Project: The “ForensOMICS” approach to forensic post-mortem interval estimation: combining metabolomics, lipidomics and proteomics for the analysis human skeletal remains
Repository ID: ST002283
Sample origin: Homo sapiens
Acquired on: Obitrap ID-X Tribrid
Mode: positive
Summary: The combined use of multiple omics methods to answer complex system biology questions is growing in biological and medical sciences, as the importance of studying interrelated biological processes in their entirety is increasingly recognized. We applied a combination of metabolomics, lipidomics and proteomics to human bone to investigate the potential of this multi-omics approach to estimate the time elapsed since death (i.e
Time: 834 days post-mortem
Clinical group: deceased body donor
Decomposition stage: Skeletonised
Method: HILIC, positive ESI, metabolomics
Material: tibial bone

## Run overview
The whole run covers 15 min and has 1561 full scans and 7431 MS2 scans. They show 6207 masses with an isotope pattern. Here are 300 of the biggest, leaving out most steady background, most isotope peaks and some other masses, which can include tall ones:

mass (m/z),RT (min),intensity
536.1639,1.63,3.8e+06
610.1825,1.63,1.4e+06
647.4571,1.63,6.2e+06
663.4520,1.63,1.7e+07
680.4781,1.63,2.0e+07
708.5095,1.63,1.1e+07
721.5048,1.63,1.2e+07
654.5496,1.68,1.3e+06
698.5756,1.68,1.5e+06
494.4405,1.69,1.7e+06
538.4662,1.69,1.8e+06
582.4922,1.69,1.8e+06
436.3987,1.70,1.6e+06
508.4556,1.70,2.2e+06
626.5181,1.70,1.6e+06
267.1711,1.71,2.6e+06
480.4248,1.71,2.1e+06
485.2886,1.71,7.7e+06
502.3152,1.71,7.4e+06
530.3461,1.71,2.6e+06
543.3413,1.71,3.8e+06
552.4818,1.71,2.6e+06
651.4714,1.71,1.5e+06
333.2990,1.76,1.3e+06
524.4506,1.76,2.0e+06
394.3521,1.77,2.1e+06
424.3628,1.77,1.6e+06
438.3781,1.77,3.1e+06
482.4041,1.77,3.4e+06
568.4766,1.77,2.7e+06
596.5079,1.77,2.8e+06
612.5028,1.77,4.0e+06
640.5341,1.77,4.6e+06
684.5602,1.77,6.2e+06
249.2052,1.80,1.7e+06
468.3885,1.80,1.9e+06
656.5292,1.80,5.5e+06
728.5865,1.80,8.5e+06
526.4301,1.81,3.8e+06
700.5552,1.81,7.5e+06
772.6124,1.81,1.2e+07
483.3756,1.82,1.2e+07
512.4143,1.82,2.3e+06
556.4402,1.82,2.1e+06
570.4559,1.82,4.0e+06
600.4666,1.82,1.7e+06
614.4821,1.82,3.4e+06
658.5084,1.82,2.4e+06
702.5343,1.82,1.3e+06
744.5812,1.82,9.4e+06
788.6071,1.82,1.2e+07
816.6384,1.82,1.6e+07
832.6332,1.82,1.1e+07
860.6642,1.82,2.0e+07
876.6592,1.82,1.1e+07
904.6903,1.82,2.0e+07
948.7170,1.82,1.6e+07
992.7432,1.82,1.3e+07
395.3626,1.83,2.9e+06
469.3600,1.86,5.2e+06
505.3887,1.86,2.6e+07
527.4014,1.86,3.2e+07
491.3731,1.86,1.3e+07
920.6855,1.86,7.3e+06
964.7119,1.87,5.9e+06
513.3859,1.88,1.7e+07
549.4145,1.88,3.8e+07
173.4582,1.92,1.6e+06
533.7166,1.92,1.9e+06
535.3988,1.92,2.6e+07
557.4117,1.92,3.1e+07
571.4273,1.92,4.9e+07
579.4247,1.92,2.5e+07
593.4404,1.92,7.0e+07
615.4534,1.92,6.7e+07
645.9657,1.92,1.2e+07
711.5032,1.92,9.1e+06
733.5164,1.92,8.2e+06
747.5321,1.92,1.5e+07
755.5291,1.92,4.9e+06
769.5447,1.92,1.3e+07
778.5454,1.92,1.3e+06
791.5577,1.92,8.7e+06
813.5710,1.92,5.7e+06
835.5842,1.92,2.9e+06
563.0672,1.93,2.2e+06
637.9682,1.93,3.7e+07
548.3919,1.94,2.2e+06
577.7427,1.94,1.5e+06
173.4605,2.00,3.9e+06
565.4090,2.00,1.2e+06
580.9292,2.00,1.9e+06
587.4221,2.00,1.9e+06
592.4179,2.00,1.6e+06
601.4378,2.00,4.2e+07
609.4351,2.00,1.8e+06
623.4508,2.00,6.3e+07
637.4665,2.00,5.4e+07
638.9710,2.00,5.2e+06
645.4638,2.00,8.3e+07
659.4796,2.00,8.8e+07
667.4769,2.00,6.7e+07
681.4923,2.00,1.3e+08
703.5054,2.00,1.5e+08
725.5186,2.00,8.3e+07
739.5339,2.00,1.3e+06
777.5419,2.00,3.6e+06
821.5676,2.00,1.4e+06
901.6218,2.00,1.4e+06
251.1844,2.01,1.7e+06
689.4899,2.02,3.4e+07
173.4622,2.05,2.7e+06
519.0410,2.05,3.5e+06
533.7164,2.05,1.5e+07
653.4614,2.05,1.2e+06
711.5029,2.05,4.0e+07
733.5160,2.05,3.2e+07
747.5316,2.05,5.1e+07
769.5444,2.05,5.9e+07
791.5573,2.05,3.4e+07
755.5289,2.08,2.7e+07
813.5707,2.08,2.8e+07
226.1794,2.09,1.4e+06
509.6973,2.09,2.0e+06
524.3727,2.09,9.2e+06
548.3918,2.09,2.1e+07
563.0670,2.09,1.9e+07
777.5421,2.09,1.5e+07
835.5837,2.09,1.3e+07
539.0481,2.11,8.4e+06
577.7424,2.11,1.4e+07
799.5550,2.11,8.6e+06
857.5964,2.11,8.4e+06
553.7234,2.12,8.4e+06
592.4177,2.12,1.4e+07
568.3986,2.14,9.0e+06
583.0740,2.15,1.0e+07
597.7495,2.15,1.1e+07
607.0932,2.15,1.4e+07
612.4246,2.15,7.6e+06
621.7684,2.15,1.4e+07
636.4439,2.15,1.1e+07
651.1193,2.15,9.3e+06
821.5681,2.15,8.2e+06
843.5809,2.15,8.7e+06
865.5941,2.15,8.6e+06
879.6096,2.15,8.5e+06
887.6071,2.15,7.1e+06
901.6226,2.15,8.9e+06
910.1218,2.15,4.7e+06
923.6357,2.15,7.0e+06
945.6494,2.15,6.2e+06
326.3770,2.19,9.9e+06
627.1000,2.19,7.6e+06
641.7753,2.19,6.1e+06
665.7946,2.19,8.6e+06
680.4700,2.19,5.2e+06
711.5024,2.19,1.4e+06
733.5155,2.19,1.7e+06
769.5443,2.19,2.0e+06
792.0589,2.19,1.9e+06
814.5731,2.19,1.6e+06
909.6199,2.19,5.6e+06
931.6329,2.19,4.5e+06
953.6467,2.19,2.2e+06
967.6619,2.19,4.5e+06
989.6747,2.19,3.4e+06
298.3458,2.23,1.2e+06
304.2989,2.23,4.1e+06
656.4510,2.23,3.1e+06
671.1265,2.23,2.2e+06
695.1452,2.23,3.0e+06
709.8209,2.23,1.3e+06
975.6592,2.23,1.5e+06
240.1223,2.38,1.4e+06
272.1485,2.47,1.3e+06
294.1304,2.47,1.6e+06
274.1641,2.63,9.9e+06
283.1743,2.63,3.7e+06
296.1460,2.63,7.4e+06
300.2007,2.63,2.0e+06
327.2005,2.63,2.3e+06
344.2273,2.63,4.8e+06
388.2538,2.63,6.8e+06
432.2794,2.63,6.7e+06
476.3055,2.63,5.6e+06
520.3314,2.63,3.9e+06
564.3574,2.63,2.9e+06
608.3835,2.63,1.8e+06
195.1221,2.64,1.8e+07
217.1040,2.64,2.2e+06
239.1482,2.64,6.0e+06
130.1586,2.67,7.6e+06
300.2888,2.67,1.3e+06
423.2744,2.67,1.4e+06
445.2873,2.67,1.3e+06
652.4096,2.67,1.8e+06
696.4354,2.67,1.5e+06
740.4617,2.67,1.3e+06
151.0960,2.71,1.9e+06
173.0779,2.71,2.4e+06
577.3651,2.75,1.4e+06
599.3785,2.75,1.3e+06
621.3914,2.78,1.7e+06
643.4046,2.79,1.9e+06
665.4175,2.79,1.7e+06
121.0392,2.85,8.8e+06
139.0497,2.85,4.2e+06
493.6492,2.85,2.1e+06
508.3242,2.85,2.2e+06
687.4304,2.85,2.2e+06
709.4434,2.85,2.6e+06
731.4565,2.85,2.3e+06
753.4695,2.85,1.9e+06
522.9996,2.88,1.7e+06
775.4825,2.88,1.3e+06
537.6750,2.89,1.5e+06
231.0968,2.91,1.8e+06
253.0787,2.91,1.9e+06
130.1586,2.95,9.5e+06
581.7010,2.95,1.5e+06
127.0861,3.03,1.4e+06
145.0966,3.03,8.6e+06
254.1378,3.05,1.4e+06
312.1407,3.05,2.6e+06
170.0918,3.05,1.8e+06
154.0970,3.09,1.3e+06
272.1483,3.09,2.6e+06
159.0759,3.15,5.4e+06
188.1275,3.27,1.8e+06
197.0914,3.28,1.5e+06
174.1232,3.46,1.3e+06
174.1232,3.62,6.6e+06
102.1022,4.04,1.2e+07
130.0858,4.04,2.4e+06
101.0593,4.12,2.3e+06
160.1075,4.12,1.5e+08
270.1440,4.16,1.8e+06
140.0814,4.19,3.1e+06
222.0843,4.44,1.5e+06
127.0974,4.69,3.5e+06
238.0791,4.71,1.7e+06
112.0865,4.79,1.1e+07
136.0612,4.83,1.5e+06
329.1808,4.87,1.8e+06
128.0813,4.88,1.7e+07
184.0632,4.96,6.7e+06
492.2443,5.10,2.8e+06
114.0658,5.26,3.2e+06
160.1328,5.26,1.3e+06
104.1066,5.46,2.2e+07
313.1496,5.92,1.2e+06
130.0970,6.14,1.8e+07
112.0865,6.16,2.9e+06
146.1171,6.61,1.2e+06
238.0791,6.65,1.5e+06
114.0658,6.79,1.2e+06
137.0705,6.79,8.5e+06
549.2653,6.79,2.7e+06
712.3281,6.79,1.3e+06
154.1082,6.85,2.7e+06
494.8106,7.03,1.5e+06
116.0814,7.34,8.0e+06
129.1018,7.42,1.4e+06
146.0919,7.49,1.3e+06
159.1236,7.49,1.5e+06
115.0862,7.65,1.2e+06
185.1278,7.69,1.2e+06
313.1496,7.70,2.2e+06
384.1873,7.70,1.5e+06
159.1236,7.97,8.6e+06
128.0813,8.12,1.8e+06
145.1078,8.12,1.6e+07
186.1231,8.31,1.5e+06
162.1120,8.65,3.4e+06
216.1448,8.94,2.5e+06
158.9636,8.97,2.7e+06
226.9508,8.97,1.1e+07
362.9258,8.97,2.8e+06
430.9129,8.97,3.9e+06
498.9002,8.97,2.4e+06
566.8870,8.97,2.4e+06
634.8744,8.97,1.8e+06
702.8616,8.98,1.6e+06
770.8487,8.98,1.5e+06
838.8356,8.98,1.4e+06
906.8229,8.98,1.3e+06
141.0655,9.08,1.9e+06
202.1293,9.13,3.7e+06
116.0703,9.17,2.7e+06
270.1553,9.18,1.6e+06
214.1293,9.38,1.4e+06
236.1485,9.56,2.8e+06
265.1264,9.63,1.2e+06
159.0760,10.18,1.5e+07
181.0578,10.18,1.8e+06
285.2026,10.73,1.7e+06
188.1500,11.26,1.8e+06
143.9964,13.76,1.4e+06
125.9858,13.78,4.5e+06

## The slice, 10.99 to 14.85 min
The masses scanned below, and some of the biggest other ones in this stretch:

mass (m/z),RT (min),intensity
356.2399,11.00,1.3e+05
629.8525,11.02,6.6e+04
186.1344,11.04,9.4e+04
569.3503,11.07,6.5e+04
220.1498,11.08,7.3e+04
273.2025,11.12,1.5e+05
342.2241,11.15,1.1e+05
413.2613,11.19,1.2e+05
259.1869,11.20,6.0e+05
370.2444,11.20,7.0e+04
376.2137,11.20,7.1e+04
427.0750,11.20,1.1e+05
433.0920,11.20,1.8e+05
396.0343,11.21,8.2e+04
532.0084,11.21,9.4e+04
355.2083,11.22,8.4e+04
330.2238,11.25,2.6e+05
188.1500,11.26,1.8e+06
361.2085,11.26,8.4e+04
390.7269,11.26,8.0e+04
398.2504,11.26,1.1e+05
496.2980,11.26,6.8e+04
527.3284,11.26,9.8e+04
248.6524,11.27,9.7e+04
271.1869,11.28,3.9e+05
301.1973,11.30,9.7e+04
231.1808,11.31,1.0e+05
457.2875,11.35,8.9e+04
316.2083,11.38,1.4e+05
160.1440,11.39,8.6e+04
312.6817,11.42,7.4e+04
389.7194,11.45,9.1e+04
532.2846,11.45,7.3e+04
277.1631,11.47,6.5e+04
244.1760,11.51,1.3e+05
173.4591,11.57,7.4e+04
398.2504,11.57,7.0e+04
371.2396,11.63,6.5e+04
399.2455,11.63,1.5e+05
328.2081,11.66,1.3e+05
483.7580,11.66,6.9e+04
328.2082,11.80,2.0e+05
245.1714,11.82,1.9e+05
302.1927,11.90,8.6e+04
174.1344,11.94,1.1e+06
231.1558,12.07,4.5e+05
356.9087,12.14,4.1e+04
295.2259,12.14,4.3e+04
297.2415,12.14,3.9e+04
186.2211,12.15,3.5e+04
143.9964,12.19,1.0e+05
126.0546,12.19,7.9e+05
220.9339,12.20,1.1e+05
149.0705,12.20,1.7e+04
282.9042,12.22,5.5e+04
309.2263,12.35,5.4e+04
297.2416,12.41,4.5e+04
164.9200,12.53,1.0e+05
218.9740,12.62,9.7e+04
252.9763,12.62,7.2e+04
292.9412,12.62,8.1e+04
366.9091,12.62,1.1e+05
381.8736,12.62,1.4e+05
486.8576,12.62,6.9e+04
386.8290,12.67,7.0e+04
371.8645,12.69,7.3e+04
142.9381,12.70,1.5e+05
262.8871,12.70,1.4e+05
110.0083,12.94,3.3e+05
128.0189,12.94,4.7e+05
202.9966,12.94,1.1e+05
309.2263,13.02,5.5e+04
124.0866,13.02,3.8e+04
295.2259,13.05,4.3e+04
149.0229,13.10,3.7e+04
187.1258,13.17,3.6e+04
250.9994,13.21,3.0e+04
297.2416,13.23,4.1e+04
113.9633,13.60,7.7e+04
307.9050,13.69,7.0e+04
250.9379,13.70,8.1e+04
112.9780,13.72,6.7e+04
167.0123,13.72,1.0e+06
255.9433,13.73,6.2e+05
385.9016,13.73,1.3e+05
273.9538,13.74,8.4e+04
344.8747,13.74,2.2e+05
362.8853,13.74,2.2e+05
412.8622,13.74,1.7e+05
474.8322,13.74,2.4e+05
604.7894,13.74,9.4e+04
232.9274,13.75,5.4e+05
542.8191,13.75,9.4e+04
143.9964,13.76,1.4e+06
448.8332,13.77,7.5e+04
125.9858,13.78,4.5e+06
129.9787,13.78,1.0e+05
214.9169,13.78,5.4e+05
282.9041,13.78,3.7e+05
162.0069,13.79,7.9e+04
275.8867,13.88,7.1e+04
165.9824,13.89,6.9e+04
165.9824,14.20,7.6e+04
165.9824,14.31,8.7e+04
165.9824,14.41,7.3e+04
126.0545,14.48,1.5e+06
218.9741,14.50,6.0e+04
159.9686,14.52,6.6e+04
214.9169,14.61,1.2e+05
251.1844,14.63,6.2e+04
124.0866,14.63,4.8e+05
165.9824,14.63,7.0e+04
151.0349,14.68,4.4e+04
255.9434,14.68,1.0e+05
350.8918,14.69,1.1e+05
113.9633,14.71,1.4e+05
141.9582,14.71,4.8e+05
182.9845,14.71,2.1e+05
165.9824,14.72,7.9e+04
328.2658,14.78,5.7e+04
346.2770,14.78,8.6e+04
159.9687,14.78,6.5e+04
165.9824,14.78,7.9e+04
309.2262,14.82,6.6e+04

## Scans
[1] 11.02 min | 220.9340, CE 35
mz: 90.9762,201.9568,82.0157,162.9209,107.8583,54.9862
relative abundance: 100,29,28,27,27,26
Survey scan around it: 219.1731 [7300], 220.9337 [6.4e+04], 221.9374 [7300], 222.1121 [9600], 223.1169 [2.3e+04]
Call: Likely inorganic or metal-containing ion. Estimated probability 0.65.

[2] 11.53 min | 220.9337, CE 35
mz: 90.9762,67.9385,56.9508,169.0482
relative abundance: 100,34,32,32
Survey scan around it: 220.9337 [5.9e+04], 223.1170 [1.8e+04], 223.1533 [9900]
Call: Likely inorganic or metal-containing ion. Estimated probability 0.65.

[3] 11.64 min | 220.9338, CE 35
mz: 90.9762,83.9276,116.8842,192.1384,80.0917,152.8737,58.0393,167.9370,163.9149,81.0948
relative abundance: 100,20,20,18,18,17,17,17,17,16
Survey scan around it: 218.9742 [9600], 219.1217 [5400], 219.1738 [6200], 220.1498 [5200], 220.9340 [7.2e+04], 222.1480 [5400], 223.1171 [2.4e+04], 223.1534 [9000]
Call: Likely inorganic or metal-containing ion. Estimated probability 0.65.

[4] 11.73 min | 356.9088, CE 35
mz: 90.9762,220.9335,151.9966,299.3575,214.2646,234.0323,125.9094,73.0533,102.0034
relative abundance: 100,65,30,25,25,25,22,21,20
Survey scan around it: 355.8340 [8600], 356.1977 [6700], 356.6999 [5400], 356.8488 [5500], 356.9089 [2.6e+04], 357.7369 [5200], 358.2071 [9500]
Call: Likely inorganic or metal-containing ion. A better scan would help confirm this. Estimated probability 0.78.

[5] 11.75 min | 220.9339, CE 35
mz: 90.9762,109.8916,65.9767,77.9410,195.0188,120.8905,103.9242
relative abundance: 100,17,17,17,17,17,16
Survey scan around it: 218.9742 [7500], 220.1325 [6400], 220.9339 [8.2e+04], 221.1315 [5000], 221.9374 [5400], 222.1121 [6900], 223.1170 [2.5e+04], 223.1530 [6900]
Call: Likely inorganic or metal-containing ion. Estimated probability 0.65.

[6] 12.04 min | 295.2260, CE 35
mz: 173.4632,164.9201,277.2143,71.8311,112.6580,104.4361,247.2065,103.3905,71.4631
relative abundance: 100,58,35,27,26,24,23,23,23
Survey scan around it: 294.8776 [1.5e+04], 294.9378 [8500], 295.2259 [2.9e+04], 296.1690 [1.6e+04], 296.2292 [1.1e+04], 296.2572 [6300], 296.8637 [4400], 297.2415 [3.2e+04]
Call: Composition C18H31O3+; not identified further. A better scan would help confirm this. Some main peaks are unassigned, so the spectrum may be mixed.

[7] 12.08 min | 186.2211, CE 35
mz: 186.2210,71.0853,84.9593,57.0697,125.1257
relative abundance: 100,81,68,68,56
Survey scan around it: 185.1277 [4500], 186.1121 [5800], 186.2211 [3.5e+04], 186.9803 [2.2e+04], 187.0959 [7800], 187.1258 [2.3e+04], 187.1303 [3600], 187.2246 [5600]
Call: Composition C12H28N+; not identified further. Estimated probability 1.00.
Peak formulas, by exact mass: 57.0697: C4H9+; 71.0853: C5H11+; 186.2210: C12H28N+ precursor

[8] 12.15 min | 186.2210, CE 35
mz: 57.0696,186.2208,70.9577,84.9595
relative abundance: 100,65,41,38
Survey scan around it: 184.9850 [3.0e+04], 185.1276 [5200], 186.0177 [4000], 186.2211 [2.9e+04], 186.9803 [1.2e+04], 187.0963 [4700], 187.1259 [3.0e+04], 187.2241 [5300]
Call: Composition C12H28N+; not identified further. Estimated probability 0.98.
Peak formulas, by exact mass: 57.0696: C4H9+; 186.2208: C12H28N+ precursor

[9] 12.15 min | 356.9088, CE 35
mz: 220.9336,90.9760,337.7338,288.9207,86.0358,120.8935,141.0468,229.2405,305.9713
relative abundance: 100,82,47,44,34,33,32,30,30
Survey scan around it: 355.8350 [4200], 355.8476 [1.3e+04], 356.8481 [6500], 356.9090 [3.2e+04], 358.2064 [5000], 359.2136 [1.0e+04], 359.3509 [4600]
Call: Likely inorganic or metal-containing ion. Estimated probability 0.65.

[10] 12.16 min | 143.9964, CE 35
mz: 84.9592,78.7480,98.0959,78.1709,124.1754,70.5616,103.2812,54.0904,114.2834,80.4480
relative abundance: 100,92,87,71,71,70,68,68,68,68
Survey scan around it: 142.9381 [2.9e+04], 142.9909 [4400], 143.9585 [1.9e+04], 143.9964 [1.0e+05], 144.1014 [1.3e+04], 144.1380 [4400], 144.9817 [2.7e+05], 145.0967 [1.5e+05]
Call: Likely inorganic or metal-containing ion. A better scan would help confirm this. Estimated probability 0.78.

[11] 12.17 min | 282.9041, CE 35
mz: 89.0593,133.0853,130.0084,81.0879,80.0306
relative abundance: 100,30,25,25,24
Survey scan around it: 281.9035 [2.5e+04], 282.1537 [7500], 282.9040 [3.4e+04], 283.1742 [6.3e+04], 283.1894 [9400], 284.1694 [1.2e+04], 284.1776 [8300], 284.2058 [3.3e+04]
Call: Unknown. The spectrum may be mixed.

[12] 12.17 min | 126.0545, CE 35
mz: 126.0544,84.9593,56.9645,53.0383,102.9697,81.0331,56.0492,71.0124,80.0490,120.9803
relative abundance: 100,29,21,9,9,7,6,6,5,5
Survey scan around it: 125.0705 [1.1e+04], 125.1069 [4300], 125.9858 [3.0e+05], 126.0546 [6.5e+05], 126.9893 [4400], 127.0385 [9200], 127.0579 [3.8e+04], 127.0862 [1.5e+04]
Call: Ion C6H8NO2+, likely [M+H]+ of C6H7NO2; structure open.

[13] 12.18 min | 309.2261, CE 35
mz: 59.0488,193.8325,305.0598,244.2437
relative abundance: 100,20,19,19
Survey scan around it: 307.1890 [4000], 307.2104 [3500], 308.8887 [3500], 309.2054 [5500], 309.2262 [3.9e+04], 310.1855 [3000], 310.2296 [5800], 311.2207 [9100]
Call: Composition C15H33O6+; not identified further. Estimated probability 0.94.
Peak formulas, by exact mass: 59.0488: C3H7O+
Chance of each structure for C15H32O6 [M+H]+: 36% PPG (5), CC(O)COC(C)COC(C)COC(C)COC(C)CO; 64% not listed

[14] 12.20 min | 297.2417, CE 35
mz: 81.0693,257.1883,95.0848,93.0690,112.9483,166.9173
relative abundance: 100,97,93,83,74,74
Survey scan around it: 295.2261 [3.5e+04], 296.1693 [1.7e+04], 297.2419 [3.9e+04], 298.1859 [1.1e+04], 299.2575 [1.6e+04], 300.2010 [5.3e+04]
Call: Composition C18H33O3+; not identified further. Estimated probability 0.99.
Peak formulas, by exact mass: 81.0693: C6H9+; 93.0690: C7H9+; 95.0848: C7H11+

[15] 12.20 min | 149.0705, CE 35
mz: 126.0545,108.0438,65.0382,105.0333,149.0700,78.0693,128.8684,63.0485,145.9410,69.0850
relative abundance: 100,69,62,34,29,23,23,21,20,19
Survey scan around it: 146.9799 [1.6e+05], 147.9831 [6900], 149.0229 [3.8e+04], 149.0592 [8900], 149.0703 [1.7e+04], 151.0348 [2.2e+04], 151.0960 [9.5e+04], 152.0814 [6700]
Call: Best ion formula, uncertain: C8H9N2O+. The spectrum may be mixed.

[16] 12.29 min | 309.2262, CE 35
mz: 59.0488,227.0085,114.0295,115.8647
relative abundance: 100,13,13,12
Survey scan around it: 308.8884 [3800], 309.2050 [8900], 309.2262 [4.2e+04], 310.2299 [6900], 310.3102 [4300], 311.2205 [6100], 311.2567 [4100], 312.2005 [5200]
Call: Composition C15H33O6+; not identified further. Estimated probability 0.95.
Peak formulas, by exact mass: 59.0488: C3H7O+
Chance of each structure for C15H32O6 [M+H]+: 37% PPG (5), CC(O)COC(C)COC(C)COC(C)COC(C)CO; 63% not listed

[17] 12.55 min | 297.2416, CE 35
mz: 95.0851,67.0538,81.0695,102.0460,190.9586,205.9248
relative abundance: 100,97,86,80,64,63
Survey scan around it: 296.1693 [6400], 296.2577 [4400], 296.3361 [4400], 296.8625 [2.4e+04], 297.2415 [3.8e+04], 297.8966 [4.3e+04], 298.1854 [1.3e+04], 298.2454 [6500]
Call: Composition C18H33O3+; not identified further. Estimated probability 0.99.
Peak formulas, by exact mass: 67.0538: C5H7+; 81.0695: C6H9+; 95.0851: C7H11+; 102.0460: C8H6+•

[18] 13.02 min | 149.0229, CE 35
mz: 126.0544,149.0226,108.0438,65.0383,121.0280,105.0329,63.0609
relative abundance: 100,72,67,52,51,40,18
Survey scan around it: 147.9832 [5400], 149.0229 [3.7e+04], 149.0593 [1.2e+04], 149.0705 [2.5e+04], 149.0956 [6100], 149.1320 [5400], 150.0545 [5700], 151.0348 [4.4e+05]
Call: Composition C8H5O3+; not identified further. The spectrum may be mixed.

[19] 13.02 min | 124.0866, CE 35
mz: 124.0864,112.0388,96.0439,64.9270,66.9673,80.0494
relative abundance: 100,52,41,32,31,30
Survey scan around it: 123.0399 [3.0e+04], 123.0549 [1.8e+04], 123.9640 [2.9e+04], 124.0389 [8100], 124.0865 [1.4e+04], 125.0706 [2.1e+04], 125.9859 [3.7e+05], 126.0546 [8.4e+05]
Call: Composition C6H10N3+; not identified further. A better scan would help confirm this. The spectrum may be mixed.

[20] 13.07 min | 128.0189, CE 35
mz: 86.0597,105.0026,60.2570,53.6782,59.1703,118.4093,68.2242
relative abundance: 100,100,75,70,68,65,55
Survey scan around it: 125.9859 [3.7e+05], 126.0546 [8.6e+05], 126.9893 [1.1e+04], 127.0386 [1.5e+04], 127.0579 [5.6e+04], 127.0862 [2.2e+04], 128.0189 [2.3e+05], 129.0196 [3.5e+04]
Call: Probably not a sample metabolite as such: magnesium adduct ion, MgC3H6NO3+. A better scan would help confirm this. Estimated probability 0.78.

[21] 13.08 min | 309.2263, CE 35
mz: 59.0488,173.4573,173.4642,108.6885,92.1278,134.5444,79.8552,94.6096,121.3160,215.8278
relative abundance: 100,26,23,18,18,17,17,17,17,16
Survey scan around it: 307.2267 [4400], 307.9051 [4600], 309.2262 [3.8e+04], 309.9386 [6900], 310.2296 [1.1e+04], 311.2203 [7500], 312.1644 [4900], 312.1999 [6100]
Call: Best ion formula, uncertain: C15H33O6+. Some main peaks are unassigned, so the spectrum may be mixed.

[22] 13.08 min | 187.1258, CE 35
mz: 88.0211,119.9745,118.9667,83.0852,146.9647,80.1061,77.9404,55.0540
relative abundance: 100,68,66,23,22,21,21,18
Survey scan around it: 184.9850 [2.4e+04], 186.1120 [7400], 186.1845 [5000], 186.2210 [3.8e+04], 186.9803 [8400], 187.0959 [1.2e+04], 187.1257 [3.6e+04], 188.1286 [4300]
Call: Tentatively 3-cyclohexyl-1,1-dimethylthiourea, CN(C)C(=S)NC1CCCCC1 or a related isomer (C9H18N2S, [M+H]+). Some main peaks are unassigned, so the spectrum may be mixed.

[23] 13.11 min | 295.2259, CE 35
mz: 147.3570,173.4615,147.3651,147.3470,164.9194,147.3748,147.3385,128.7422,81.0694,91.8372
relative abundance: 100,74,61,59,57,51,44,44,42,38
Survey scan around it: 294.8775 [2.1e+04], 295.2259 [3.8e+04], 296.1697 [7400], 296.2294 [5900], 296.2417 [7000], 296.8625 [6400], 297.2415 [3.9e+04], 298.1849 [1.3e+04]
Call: Composition C18H31O3+; not identified further. A better scan would help confirm this. Some main peaks are unassigned, so the spectrum may be mixed.

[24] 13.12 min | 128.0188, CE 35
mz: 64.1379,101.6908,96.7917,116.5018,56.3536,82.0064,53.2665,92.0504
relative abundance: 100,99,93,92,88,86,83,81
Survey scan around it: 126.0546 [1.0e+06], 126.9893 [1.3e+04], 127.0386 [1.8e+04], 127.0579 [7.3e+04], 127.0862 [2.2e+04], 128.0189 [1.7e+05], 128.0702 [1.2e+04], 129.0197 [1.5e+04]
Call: Probably not a sample metabolite as such: magnesium adduct ion, MgC3H6NO3+. A better scan would help confirm this. Estimated probability 0.78.

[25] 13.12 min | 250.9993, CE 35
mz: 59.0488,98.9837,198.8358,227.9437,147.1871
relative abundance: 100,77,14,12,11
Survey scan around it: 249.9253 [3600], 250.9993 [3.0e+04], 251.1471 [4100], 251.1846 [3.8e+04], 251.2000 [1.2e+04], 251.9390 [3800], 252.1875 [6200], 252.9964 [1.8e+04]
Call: [M+H]+ of C6H13Cl2O4P; best candidate, uncertain: Bis-(1-chloro-2-propyl) phosphate, CC(CCl)OP(=O)(O)OC(C)CCl. Estimated probability 0.52. The spectrum may be mixed.
Peak formulas, by exact mass: 59.0488: C3H7O+
Chance of each structure for C6H13Cl2O4P [M+H]+: 52% Bis-(1-chloro-2-propyl) phosphate, CC(CCl)OP(=O)(O)OC(C)CCl; 48% not listed

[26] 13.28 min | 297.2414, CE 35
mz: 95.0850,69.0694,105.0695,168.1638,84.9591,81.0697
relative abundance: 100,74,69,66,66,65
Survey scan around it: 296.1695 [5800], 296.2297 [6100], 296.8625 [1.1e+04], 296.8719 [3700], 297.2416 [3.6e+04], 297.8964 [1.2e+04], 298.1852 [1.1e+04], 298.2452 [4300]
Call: Composition C18H33O3+; not identified further. Estimated probability 0.98.
Peak formulas, by exact mass: 69.0694: C5H9+; 81.0697: C6H9+; 95.0850: C7H11+; 105.0695: C8H9+

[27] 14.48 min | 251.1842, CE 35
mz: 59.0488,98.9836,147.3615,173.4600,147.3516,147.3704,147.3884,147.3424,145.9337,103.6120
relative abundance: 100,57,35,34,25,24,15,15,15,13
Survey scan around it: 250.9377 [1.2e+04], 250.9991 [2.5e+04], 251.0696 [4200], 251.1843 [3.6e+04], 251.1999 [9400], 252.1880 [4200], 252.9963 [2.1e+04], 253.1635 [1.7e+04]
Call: Composition C12H27O5+; not identified further. A better scan would help confirm this. Some main peaks are unassigned, so the spectrum may be mixed. The spectrum may be mixed.

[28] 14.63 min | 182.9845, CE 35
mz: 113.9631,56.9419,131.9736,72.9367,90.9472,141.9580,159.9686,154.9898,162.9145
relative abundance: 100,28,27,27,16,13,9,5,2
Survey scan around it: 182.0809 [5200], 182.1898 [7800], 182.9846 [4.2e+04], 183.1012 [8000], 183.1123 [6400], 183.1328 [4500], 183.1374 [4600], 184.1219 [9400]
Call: Likely inorganic or metal-containing ion. Estimated probability 0.80.

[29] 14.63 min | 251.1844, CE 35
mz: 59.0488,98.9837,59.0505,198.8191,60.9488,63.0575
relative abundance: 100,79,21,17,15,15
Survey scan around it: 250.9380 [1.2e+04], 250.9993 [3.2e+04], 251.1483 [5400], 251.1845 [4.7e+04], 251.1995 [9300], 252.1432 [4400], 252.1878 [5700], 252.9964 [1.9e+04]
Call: Composition C12H27O5+; not identified further. A better scan would help confirm this. Some main peaks are unassigned, so the spectrum may be mixed. The spectrum may be mixed.

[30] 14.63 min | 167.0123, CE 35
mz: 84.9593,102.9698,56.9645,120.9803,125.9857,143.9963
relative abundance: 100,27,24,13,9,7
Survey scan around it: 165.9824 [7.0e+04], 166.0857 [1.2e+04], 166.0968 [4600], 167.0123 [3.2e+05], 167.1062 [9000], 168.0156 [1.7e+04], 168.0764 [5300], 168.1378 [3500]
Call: Probably not a sample metabolite as such: calcium adduct ion, CaC5H7N2O2+. Estimated probability 0.75.

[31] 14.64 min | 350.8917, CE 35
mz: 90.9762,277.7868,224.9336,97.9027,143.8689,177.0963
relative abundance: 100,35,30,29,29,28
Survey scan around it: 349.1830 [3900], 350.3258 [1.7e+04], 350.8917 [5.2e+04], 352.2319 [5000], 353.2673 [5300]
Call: Likely inorganic or metal-containing ion. Estimated probability 0.65.

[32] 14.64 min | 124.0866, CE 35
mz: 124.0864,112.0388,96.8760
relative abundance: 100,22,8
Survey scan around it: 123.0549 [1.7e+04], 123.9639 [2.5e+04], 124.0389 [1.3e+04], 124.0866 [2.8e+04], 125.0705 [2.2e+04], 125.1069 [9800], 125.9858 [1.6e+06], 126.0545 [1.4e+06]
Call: Best ion formula, uncertain: C6H10N3+. A better scan would help confirm this. The spectrum may be mixed.

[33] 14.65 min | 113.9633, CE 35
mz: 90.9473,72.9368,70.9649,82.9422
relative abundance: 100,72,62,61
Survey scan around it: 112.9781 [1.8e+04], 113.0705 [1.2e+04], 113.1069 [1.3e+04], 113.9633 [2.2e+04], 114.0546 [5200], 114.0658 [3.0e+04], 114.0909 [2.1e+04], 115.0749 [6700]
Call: Likely inorganic or metal-containing ion. Estimated probability 0.65. The spectrum may be mixed.

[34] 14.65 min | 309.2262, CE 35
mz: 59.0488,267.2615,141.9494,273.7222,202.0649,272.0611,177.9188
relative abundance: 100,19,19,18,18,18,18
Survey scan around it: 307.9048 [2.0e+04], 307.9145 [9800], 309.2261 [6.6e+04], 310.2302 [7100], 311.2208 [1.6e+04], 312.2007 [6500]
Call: Tentatively PPG (5), CC(O)COC(C)COC(C)COC(C)COC(C)CO or a related isomer (C15H32O6, [M+H]+). Some main peaks are unassigned, so the spectrum may be mixed.

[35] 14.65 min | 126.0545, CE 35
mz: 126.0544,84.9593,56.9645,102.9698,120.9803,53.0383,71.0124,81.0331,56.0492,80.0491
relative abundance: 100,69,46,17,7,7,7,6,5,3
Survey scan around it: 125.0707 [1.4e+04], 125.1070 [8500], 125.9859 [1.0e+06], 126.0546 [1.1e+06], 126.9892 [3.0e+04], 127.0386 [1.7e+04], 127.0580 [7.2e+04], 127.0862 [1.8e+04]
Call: Composition C6H8NO2+; not identified further. Some main peaks are unassigned, so the spectrum may be mixed. The spectrum may be mixed.

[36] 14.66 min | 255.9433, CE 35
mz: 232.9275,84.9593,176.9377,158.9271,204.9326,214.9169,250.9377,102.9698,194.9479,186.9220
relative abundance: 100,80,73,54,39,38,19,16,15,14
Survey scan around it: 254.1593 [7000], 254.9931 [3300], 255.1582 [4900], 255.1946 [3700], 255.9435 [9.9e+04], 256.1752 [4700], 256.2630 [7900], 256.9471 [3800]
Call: Likely inorganic or metal-containing ion. Estimated probability 0.80.

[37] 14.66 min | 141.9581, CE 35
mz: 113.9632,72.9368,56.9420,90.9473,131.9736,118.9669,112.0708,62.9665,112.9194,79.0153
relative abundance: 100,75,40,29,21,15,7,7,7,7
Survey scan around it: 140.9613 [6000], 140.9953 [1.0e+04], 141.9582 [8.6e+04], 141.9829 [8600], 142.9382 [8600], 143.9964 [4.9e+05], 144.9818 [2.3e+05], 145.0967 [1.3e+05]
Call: Likely inorganic or metal-containing ion. Estimated probability 0.80.

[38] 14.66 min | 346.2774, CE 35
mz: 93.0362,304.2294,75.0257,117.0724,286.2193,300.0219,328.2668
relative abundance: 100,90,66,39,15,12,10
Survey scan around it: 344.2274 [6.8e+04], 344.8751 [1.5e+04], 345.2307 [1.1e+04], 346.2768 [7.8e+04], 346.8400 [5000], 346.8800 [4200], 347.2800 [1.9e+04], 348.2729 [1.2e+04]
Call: Neutral losses: H2O to 328.2668, C3H6 to 304.2294. Tentative formulas, best first: C19H40NO2S+, score 0.27.

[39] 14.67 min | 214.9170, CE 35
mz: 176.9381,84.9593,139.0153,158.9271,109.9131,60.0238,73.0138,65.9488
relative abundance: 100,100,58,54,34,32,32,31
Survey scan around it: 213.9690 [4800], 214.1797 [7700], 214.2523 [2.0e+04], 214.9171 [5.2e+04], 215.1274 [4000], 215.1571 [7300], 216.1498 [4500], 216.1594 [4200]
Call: Likely inorganic or metal-containing ion. Estimated probability 0.80.

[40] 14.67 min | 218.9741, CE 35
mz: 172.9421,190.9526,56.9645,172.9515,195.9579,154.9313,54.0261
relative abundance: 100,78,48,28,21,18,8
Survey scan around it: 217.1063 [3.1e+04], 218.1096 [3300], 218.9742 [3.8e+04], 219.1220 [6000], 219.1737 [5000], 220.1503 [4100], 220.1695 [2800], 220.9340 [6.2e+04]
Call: Likely inorganic or metal-containing ion. Estimated probability 0.80.

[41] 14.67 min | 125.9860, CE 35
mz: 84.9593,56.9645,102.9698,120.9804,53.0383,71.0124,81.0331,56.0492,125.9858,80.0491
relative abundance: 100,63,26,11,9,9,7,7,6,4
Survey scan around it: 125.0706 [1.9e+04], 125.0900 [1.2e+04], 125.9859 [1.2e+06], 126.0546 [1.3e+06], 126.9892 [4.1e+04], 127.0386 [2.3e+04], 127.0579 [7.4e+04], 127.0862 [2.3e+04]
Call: Probably not a sample metabolite as such: calcium adduct ion, CaC3H4NO2+. Estimated probability 0.65. The spectrum may be mixed.

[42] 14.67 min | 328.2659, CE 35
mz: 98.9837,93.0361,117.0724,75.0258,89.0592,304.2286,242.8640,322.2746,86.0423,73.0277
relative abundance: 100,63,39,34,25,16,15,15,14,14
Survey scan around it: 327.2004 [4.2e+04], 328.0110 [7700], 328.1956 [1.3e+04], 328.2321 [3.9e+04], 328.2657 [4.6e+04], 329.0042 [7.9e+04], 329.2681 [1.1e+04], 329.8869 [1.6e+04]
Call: Unassigned. The spectrum may be mixed.

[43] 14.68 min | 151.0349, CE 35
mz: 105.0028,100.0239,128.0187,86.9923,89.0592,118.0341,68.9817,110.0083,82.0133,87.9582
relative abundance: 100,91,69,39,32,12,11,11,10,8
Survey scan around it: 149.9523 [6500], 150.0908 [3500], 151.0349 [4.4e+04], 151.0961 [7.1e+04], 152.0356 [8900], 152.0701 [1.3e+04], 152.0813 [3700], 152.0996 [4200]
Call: Probably not a sample metabolite as such: magnesium adduct ion, MgC5H7N2O2+. Estimated probability 0.79. The spectrum may be mixed.

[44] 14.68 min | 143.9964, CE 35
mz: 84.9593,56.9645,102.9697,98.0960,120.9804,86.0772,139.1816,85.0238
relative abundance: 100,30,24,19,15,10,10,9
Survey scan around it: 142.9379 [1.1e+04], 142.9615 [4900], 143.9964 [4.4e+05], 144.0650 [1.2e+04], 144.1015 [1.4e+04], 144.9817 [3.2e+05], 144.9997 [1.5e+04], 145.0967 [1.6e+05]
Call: Likely inorganic or metal-containing ion. Estimated probability 0.80.

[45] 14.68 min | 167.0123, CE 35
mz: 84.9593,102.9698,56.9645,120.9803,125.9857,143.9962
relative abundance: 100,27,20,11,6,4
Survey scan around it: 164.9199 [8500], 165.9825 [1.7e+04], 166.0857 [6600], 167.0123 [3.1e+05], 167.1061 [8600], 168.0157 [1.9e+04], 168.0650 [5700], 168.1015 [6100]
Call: Probably not a sample metabolite as such: calcium adduct ion, CaC5H7N2O2+. Estimated probability 0.75.

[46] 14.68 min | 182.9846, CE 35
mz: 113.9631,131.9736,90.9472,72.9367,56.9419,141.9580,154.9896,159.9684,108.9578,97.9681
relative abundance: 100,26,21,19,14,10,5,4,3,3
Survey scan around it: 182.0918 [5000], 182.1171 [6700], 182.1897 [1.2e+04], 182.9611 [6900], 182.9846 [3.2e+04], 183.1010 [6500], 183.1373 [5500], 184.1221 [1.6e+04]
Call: Likely inorganic or metal-containing ion. Estimated probability 0.80.

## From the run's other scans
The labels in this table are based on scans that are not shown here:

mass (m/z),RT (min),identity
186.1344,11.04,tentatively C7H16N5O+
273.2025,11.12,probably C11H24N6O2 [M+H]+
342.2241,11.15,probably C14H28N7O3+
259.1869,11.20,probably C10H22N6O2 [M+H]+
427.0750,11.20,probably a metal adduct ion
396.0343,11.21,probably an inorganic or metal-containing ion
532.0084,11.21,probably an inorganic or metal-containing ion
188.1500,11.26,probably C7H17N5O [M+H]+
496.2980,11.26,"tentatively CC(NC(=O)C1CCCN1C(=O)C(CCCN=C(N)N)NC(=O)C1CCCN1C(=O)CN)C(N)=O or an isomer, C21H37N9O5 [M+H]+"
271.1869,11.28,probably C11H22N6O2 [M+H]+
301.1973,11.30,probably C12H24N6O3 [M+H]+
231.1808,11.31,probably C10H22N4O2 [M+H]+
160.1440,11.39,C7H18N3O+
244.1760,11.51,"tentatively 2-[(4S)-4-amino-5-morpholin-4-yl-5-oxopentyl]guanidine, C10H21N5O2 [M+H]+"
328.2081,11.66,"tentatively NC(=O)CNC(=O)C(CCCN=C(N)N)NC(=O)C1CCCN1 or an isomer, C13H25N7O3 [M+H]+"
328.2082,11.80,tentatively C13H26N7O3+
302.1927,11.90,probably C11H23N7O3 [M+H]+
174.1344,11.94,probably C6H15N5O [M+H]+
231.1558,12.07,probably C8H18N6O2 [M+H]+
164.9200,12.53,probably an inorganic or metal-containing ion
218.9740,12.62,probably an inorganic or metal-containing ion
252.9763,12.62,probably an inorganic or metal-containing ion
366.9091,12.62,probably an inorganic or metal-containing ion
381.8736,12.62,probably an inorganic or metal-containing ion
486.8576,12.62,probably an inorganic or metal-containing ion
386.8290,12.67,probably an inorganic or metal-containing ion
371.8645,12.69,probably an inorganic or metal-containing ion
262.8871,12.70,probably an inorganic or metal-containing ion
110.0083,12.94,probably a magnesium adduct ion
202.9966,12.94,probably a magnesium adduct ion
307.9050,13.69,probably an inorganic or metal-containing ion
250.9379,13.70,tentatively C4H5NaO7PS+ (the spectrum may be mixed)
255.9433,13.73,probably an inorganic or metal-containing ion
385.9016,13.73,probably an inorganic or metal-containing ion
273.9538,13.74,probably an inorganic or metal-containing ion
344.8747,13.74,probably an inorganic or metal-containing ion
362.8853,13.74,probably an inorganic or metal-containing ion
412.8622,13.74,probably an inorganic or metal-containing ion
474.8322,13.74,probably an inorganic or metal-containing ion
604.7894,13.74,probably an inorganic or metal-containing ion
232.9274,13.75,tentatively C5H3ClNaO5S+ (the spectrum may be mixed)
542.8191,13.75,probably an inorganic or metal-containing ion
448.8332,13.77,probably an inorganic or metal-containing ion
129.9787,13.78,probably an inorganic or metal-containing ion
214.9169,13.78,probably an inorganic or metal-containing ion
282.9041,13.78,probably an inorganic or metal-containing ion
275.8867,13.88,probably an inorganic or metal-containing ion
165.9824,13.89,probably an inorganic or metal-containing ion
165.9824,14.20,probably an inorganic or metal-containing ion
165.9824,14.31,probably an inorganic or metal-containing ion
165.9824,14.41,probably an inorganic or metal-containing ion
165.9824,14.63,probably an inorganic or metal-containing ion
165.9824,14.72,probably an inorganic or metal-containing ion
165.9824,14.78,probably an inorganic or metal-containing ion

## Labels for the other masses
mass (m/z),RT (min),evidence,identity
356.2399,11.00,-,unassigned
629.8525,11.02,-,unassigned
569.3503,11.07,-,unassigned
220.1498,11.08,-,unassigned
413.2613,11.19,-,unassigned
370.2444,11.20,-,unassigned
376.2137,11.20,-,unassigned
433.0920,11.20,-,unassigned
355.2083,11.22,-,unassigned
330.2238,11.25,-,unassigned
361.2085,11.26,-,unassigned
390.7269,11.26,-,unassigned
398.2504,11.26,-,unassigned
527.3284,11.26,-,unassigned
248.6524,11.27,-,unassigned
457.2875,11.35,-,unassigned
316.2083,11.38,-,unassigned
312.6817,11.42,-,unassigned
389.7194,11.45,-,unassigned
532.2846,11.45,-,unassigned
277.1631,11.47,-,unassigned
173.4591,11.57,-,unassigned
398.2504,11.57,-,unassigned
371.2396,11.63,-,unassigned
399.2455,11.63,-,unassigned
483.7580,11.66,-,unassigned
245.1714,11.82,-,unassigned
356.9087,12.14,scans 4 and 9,probably an inorganic or metal-containing ion
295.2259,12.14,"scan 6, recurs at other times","probably C18H31O3+ (the spectrum may be mixed) (perhaps background, or a peak's tail)"
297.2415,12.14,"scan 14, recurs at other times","C18H33O3+ (perhaps background, or a peak's tail)"
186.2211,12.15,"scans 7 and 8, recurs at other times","C12H28N+ (perhaps background, or a peak's tail)"
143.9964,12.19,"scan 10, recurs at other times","probably an inorganic or metal-containing ion (perhaps background, or a peak's tail)"
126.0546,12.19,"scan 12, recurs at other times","probably C6H7NO2 [M+H]+ (perhaps background, or a peak's tail)"
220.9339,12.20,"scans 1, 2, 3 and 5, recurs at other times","probably an inorganic or metal-containing ion (perhaps background, or a peak's tail)"
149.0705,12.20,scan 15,tentatively C8H9N2O+ (the spectrum may be mixed)
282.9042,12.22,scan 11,unassigned
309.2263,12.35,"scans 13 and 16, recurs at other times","C15H33O6+ (perhaps background, or a peak's tail)"
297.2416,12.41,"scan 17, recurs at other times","C18H33O3+ (perhaps background, or a peak's tail)"
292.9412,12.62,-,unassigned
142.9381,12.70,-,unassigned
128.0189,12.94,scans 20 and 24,probably a magnesium adduct ion
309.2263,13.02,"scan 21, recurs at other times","tentatively C15H33O6+ (the spectrum may be mixed) (perhaps background, or a peak's tail)"
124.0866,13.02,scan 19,probably C6H10N3+ (the spectrum may be mixed)
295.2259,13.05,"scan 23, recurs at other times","probably C18H31O3+ (the spectrum may be mixed) (perhaps background, or a peak's tail)"
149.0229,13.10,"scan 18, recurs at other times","probably C8H5O3+ (the spectrum may be mixed) (perhaps background, or a peak's tail)"
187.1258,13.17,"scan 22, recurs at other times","tentatively 3-cyclohexyl-1,1-dimethylthiourea or an isomer, C9H18N2S [M+H]+ (the spectrum may be mixed) (perhaps background, or a peak's tail)"
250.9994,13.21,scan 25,"tentatively Bis-(1-chloro-2-propyl) phosphate, C6H13Cl2O4P [M+H]+ (the spectrum may be mixed), usually a lab contaminant"
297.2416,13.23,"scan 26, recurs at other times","C18H33O3+ (perhaps background, or a peak's tail)"
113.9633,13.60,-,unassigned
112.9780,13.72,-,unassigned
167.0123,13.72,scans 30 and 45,probably a calcium adduct ion
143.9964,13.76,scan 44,probably an inorganic or metal-containing ion
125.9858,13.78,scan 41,probably a calcium adduct ion
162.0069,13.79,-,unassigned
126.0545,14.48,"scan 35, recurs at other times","probably C6H8NO2+ (the spectrum may be mixed) (perhaps background, or a peak's tail)"
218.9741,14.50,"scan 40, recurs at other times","probably an inorganic or metal-containing ion (perhaps background, or a peak's tail)"
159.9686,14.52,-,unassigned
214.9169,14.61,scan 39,probably an inorganic or metal-containing ion
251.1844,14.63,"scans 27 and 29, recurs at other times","probably C12H27O5+ (the spectrum may be mixed) (perhaps background, or a peak's tail)"
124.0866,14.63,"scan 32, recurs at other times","tentatively C6H10N3+ (the spectrum may be mixed) (perhaps background, or a peak's tail)"
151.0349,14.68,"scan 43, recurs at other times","probably a magnesium adduct ion (perhaps background, or a peak's tail)"
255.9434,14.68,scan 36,probably an inorganic or metal-containing ion
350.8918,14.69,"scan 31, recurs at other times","probably an inorganic or metal-containing ion (perhaps background, or a peak's tail)"
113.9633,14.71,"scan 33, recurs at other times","probably an inorganic or metal-containing ion (perhaps background, or a peak's tail)"
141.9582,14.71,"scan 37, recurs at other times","probably an inorganic or metal-containing ion (perhaps background, or a peak's tail)"
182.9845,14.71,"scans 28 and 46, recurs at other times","probably an inorganic or metal-containing ion (perhaps background, or a peak's tail)"
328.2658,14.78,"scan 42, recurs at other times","unassigned (perhaps background, or a peak's tail)"
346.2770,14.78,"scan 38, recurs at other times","unassigned (perhaps background, or a peak's tail)"
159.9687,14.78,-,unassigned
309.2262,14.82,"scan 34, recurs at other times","tentatively PPG (5) or an isomer, C15H32O6 [M+H]+ (the spectrum may be mixed), usually a lab contaminant (perhaps background, or a peak's tail)"